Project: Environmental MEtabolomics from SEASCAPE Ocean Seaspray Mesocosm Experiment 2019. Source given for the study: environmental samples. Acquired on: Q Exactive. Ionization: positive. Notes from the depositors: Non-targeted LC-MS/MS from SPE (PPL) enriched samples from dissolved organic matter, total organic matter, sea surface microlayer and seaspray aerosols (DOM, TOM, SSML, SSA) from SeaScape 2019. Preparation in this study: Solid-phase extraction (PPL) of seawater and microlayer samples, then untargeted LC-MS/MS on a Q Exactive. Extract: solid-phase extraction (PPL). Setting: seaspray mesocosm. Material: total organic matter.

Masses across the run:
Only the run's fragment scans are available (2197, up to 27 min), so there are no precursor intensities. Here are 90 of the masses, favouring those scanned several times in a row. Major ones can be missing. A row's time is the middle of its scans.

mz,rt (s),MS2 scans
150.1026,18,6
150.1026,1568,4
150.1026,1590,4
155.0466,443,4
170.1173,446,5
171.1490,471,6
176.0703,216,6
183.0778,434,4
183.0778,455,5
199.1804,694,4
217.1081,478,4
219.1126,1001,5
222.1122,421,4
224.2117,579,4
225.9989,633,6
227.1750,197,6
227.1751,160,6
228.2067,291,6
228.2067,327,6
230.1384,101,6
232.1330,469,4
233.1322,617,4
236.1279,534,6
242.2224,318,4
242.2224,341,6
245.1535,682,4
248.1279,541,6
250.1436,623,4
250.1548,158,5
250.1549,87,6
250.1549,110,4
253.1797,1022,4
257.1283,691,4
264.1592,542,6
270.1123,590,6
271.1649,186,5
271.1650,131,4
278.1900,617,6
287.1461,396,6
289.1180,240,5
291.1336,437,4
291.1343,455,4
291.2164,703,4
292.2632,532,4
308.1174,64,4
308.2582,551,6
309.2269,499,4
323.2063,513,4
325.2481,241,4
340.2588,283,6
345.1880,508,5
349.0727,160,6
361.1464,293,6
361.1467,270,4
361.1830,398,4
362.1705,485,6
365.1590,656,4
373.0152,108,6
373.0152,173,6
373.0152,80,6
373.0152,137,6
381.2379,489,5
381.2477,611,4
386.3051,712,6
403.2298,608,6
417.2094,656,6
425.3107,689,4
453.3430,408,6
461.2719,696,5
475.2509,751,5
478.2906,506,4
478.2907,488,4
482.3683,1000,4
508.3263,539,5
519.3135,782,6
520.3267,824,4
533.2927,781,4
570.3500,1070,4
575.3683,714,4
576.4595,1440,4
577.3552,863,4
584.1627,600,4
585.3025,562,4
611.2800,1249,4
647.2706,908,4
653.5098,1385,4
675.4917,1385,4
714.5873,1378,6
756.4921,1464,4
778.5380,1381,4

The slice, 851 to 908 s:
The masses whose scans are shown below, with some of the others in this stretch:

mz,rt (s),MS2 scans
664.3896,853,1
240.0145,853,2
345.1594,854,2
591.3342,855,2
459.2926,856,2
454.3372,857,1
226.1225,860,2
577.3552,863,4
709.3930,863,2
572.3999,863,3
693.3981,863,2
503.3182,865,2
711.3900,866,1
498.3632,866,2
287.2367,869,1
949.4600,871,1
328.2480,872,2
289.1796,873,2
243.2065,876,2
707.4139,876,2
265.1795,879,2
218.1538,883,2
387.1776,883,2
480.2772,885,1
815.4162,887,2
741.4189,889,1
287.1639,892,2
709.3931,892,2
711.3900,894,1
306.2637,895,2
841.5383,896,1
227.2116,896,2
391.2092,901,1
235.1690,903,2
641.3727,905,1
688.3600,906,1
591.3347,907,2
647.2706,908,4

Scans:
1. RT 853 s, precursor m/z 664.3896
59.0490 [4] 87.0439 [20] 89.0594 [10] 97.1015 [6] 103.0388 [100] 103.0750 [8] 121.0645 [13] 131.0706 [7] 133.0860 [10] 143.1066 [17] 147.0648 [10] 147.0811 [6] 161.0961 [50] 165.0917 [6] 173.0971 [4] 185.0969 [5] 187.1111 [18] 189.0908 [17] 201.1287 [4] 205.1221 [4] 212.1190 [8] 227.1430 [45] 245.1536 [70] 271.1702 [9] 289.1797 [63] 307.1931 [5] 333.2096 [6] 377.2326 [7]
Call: Ion C32H58NO13+, likely [M+NH4]+ of C32H54O13; structure open.
Peak assignments: 87.0439 = C4H7O2+ | 89.0594 = C4H9O2+ | 97.1015 = C7H13+ | 103.0388 = C4H7O3+ | 103.0750 = C5H11O2+ | 121.0645 = C8H9O+ | 131.0706 = C6H11O3+ | 133.0860 = C6H13O3+ | 143.1066 = C8H15O2+ | 147.0648 = C6H11O4+ | 147.0811 = C10H11O+ | 161.0961 = C11H13O+ | 165.0917 = C10H13O2+ | 185.0969 = C13H13O+ | 187.1111 = C13H15O+ | 189.0908 = C12H13O2+ | 227.1430 = C16H19O+ | 245.1536 = C16H21O2+ | 289.1797 = C18H25O3+

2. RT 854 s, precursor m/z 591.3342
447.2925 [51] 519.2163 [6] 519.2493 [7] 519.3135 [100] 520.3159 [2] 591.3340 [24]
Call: Ion formula probably C27H52NaO12+.
Peak assignments: 447.2925 = C21H44NaO8+ | 519.3135 = C24H48NaO10+ (C3H4O2 lost) | 591.3340 = C27H52NaO12+ precursor

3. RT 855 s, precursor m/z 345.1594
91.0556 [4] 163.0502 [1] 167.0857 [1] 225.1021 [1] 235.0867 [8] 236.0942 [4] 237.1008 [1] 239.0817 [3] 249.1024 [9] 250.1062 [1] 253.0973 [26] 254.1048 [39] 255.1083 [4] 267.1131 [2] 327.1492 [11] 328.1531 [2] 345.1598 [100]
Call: Ion C22H21N2O2+, likely [M+H]+ of C22H20N2O2; structure open.
Peak assignments: 235.0867 = C15H11N2O+ | 236.0942 = C15H12N2O+• | 239.0817 = C14H11N2O2+ | 249.1024 = C16H13N2O+ (C6H8O lost) | 253.0973 = C15H13N2O2+ (C7H8 lost) | 254.1048 = C15H14N2O2+• | 267.1131 = C16H15N2O2+ (C6H6 lost) | 327.1492 = C22H19N2O+ (H2O lost) | 345.1598 = C22H21N2O2+ precursor

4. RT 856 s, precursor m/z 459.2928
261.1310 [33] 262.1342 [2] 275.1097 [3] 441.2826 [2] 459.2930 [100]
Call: Ion C22H44NaO8+, likely [M+Na]+ of C22H44O8; structure open.
Peak assignments: 261.1310 = C10H22NaO6+ | 275.1097 = C10H20NaO7+ | 441.2826 = C22H42NaO7+ (H2O lost) | 459.2930 = C22H44NaO8+ precursor

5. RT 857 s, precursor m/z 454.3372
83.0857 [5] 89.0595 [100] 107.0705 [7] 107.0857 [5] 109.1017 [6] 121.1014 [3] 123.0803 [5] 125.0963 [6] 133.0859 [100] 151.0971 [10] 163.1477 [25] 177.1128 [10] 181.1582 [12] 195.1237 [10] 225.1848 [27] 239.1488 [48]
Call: Elutes with scan 4, and the two masses fit one molecule, C22H44O8, as [M+Na]+ there and [M+NH4]+ here. That would make the ion C22H48NO8+.
Peak assignments: 83.0857 = C6H11+ | 89.0595 = C4H9O2+ | 107.0705 = C4H11O3+ | 107.0857 = C8H11+ | 109.1017 = C8H13+ | 123.0803 = C8H11O+ | 125.0963 = C8H13O+ | 133.0859 = C6H13O3+ | 151.0971 = C6H15O4+ | 163.1477 = C12H19+ | 177.1128 = C8H17O4+ | 181.1582 = C12H21O+ | 225.1848 = C14H25O2+ | 239.1488 = C10H23O6+

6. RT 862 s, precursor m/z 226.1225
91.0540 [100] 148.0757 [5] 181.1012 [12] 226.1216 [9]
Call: Ion formula C15H16NO+; adduct and structure open.
Peak assignments: 91.0540 = C7H7+ | 148.0757 = C9H10NO+ (C6H6 lost) | 181.1012 = C14H13+ (CH3NO lost) | 226.1216 = C15H16NO+ precursor

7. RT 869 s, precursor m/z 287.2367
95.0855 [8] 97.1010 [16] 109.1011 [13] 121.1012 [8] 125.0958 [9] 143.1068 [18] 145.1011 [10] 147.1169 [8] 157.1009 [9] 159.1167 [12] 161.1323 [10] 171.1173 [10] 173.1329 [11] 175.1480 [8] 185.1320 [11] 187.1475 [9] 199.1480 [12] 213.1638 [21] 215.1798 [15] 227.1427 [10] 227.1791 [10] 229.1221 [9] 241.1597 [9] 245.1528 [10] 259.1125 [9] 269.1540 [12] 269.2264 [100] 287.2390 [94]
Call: Precursor loses H2O to 269.2264. Tentative formulas, best first: C20H31O+, score 0.96. Assuming C20H31O+: assigned product ions: 269.2264 C20H29+, 227.1791 C17H23+, 215.1798 C16H23+, 213.1638 C16H21+, 199.1480 C15H19+, 187.1475 C14H19+, 185.1320 C14H17+, 175.1480 C13H19+, 173.1329 C13H17+, 171.1173 C13H15+, 161.1323 C12H17+, 159.1167 C12H15+, 157.1009 C12H13+, 147.1169 C11H15+, 145.1011 C11H13+, 125.0958 C8H13O+, 121.1012 C9H13+, 109.1011 C8H13+, 97.1010 C7H13+, 95.0855 C7H11+.

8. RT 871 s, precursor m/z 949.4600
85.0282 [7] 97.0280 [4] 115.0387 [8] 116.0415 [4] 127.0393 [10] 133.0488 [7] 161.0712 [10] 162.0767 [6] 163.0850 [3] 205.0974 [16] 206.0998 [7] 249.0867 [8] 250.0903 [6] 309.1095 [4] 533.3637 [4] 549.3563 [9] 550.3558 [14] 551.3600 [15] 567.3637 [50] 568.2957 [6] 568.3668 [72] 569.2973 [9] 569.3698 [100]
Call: Small ions: 127.0393 C6H7O3+, 115.0387 C5H7O3+, 85.0282 C4H5O2+.

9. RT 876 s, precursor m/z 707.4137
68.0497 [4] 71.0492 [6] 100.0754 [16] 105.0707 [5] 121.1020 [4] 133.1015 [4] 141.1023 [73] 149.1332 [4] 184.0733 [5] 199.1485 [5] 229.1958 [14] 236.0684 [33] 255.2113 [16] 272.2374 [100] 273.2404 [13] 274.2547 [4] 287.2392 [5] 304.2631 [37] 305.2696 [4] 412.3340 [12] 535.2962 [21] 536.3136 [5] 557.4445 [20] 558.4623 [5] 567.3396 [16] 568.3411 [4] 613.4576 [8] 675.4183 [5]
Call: Small ions: 141.1023 C7H13N2O+, 100.0754 C5H10NO+, 71.0492 C4H7O+.

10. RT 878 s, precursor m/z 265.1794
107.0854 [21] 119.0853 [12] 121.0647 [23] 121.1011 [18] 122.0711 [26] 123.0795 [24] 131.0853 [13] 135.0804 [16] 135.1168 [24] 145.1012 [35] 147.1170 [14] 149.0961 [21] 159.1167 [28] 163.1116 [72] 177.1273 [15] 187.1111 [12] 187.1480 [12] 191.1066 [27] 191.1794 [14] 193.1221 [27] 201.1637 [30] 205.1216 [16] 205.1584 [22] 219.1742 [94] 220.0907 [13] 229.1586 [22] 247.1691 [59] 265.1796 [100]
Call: Ion formula C16H25O3+; adduct and structure open.
Peak assignments: 107.0854 = C8H11+ | 119.0853 = C9H11+ | 121.0647 = C8H9O+ | 121.1011 = C9H13+ | 123.0795 = C8H11O+ | 131.0853 = C10H11+ | 135.0804 = C9H11O+ | 135.1168 = C10H15+ | 145.1012 = C11H13+ | 147.1170 = C11H15+ | 149.0961 = C10H13O+ | 159.1167 = C12H15+ | 163.1116 = C11H15O+ | 177.1273 = C12H17O+ (C4H8O2 lost) | 187.1111 = C13H15O+ | 187.1480 = C14H19+ (C2H6O3 lost) | 191.1066 = C12H15O2+ (C4H10O lost) | 191.1794 = C14H23+ (C2H2O3 lost) | 193.1221 = C12H17O2+ (C4H8O lost) | 201.1637 = C15H21+ (CH2O2 + H2O lost) | 205.1216 = C13H17O2+ (C3H8O lost) | 205.1584 = C14H21O+ (C2H4O2 lost) | 219.1742 = C15H23O+ (CH2O2 lost) | 229.1586 = C16H21O+ (2 H2O lost) | 247.1691 = C16H23O2+ (H2O lost) | 265.1796 = C16H25O3+ precursor

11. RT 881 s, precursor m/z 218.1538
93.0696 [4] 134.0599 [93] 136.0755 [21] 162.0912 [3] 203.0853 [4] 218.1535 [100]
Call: Ion formula C14H20NO+; adduct and structure open.
Peak assignments: 134.0599 = C8H8NO+ (C6H12 lost) | 136.0755 = C8H10NO+ (C6H10 lost) | 218.1535 = C14H20NO+ precursor

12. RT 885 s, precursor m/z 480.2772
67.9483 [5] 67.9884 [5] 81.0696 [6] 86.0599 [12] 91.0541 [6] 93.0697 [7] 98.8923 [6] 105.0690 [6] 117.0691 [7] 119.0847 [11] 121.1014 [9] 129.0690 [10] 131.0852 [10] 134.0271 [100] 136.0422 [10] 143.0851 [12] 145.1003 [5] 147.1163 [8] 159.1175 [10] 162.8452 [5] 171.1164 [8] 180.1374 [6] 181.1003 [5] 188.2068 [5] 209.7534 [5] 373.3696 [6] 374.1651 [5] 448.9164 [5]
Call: Ion formula probably C26H42NO5S+.
Peak assignments: 81.0696 = C6H9+ | 86.0599 = C4H8NO+ | 91.0541 = C7H7+ | 93.0697 = C7H9+ | 105.0690 = C8H9+ | 117.0691 = C9H9+ | 119.0847 = C9H11+ | 121.1014 = C9H13+ | 129.0690 = C10H9+ | 131.0852 = C10H11+ | 134.0271 = C4H8NO2S+ | 136.0422 = C4H10NO2S+ | 143.0851 = C11H11+ | 145.1003 = C11H13+ | 147.1163 = C11H15+ | 159.1175 = C12H15+ | 171.1164 = C13H15+ | 180.1374 = C11H18NO+ | 181.1003 = C14H13+

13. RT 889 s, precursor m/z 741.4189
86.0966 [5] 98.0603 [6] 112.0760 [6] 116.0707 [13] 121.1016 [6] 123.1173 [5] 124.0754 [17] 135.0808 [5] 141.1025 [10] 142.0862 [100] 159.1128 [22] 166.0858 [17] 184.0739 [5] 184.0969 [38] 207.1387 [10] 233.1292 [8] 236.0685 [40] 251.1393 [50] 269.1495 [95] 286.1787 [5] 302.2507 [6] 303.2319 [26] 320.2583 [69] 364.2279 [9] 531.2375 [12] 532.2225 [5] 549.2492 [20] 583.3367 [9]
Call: Small ions: 159.1128 C7H15N2O2+, 142.0862 C7H12NO2+, 141.1025 C7H13N2O+, 124.0754 C7H10NO+, 121.1016 C9H13+, 116.0707 C5H10NO2+, 112.0760 C6H10NO+, 98.0603 C5H8NO+, 86.0966 C5H12N+.

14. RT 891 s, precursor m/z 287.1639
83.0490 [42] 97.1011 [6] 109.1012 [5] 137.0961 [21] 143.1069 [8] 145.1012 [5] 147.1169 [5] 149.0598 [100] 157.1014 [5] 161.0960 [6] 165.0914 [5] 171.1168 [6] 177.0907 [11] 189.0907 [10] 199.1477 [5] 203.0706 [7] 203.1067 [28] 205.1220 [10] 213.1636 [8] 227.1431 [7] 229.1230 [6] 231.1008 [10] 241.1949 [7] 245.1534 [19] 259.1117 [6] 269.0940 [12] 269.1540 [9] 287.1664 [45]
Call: Ion formula C18H23O3+; adduct and structure open.
Peak assignments: 83.0490 = C5H7O+ | 97.1011 = C7H13+ | 109.1012 = C8H13+ | 137.0961 = C9H13O+ | 143.1069 = C8H15O2+ | 145.1012 = C11H13+ | 147.1169 = C11H15+ | 149.0598 = C9H9O2+ | 157.1014 = C12H13+ | 161.0960 = C11H13O+ | 165.0914 = C10H13O2+ | 171.1168 = C13H15+ | 177.0907 = C11H13O2+ | 189.0907 = C12H13O2+ (C6H10O lost) | 199.1477 = C15H19+ (C3H4O3 lost) | 203.0706 = C12H11O3+ (C6H12 lost) | 203.1067 = C13H15O2+ (C5H8O lost) | 205.1220 = C13H17O2+ (C5H6O lost) | 213.1636 = C16H21+ (C2H2O3 lost) | 227.1431 = C16H19O+ (C2H4O2 lost) | 229.1230 = C15H17O2+ (C3H6O lost) | 231.1008 = C14H15O3+ (C4H8 lost) | 245.1534 = C16H21O2+ (C2H2O lost) | 269.1540 = C18H21O2+ (H2O lost) | 287.1664 = C18H23O3+ precursor

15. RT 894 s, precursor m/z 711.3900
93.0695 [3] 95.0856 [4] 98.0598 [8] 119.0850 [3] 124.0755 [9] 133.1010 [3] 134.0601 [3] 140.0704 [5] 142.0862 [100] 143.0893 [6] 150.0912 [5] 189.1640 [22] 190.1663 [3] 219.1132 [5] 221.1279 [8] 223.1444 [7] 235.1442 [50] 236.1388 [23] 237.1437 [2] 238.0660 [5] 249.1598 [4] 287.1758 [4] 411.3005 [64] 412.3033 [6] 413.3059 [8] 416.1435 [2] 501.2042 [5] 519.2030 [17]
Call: Small ions: 142.0862 C7H12NO2+, 124.0755 C7H10NO+, 98.0598 C5H8NO+.

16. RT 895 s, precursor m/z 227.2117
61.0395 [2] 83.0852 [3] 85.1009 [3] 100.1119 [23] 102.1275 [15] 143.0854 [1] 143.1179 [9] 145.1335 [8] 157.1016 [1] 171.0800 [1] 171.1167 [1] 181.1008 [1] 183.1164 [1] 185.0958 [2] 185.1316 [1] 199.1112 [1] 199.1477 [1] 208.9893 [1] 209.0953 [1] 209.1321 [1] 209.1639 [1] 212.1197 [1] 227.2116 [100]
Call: Ion C13H27N2O+, likely [M+H]+ of C13H26N2O; structure open.
Peak assignments: 83.0852 = C6H11+ | 85.1009 = C6H13+ | 100.1119 = C6H14N+ | 102.1275 = C6H16N+ | 143.1179 = C7H15N2O+ (C6H12 lost) | 145.1335 = C7H17N2O+ (C6H10 lost) | 227.2116 = C13H27N2O+ precursor
Possible structures for C13H26N2O [M+H]+ (probability): 1-cyclohexyl-3-(3-methylpentan-2-yl)urea, CCC(C)C(C)NC(=O)NC1CCCCC1: 0.09 | 1-cyclohexyl-3-(3,3-dimethylbutan-2-yl)urea, CC(NC(=O)NC1CCCCC1)C(C)(C)C: 0.06 | something else: 0.85

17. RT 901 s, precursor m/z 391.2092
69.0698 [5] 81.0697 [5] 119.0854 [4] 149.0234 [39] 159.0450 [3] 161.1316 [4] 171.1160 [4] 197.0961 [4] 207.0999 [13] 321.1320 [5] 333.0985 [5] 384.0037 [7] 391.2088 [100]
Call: Ion formula probably C20H32NaO6+.
Peak assignments: 69.0698 = C5H9+ | 81.0697 = C6H9+ | 119.0854 = C9H11+ | 149.0234 = C8H5O3+ | 161.1316 = C12H17+ | 171.1160 = C13H15+ | 197.0961 = C14H13O+ | 207.0999 = C10H16NaO3+ | 391.2088 = C20H32NaO6+ precursor

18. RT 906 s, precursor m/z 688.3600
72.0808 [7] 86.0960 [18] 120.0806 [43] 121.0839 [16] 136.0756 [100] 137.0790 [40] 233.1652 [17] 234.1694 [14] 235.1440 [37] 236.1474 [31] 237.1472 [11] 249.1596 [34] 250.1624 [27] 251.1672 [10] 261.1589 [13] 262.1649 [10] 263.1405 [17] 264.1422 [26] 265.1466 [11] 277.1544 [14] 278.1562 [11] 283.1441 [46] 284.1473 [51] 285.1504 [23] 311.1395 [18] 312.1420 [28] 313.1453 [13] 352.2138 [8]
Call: Small ions: 136.0756 C8H10NO+, 120.0806 C8H10N+, 86.0960 C5H12N+, 72.0808 C4H10N+. Often a marker: 136.0756 (tyrosine immonium), 120.0806 (phenylalanine immonium), 86.0960 (leucine or isoleucine immonium); isomers are possible.

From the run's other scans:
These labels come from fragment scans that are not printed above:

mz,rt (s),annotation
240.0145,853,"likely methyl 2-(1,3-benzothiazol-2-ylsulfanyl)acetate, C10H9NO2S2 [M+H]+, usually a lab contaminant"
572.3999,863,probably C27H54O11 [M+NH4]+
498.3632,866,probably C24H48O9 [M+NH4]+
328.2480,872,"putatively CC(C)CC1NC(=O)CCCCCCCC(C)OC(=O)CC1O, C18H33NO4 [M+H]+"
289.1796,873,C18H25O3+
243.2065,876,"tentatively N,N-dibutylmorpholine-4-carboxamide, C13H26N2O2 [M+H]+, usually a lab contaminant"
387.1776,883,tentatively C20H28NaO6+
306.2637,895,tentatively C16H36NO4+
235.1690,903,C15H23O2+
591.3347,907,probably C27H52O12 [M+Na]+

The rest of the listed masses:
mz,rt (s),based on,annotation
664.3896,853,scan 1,probably C32H54O13 [M+NH4]+
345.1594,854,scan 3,probably C22H20N2O2 [M+H]+
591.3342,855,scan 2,tentatively C27H52NaO12+
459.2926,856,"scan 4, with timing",probably [M+Na]+ of the molecule that gives 454.3372 (C22H44O8)
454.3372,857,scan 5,probably C22H44O8 [M+NH4]+
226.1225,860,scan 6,C15H16NO+
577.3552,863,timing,probably [M+Na]+ of the molecule that gives 572.3999 (C27H54O11)
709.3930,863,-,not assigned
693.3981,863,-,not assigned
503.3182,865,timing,probably [M+Na]+ of the molecule that gives 498.3632 (C24H48O9)
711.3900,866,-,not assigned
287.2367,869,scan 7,not assigned
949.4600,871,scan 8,not assigned
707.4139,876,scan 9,not assigned
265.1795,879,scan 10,C16H25O3+
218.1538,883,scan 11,C14H20NO+
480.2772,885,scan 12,tentatively C26H42NO5S+
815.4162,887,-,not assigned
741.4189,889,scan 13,not assigned
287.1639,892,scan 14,C18H23O3+
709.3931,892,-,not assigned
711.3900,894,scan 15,not assigned
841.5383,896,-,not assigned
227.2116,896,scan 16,probably C13H26N2O [M+H]+
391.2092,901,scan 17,tentatively C20H32NaO6+
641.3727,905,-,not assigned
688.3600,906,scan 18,not assigned
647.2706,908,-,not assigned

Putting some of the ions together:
- At 857 s, 2 masses probably come from one molecule, C22H44O8: 454.3372 [M+NH4]+ and 459.2926 [M+Na]+.
- At 863 s, 2 masses probably come from one molecule, C27H54O11: 572.3999 [M+NH4]+ and 577.3552 [M+Na]+.
- At 866 s, 2 masses probably come from one molecule, C24H48O9: 498.3632 [M+NH4]+ and 503.3182 [M+Na]+.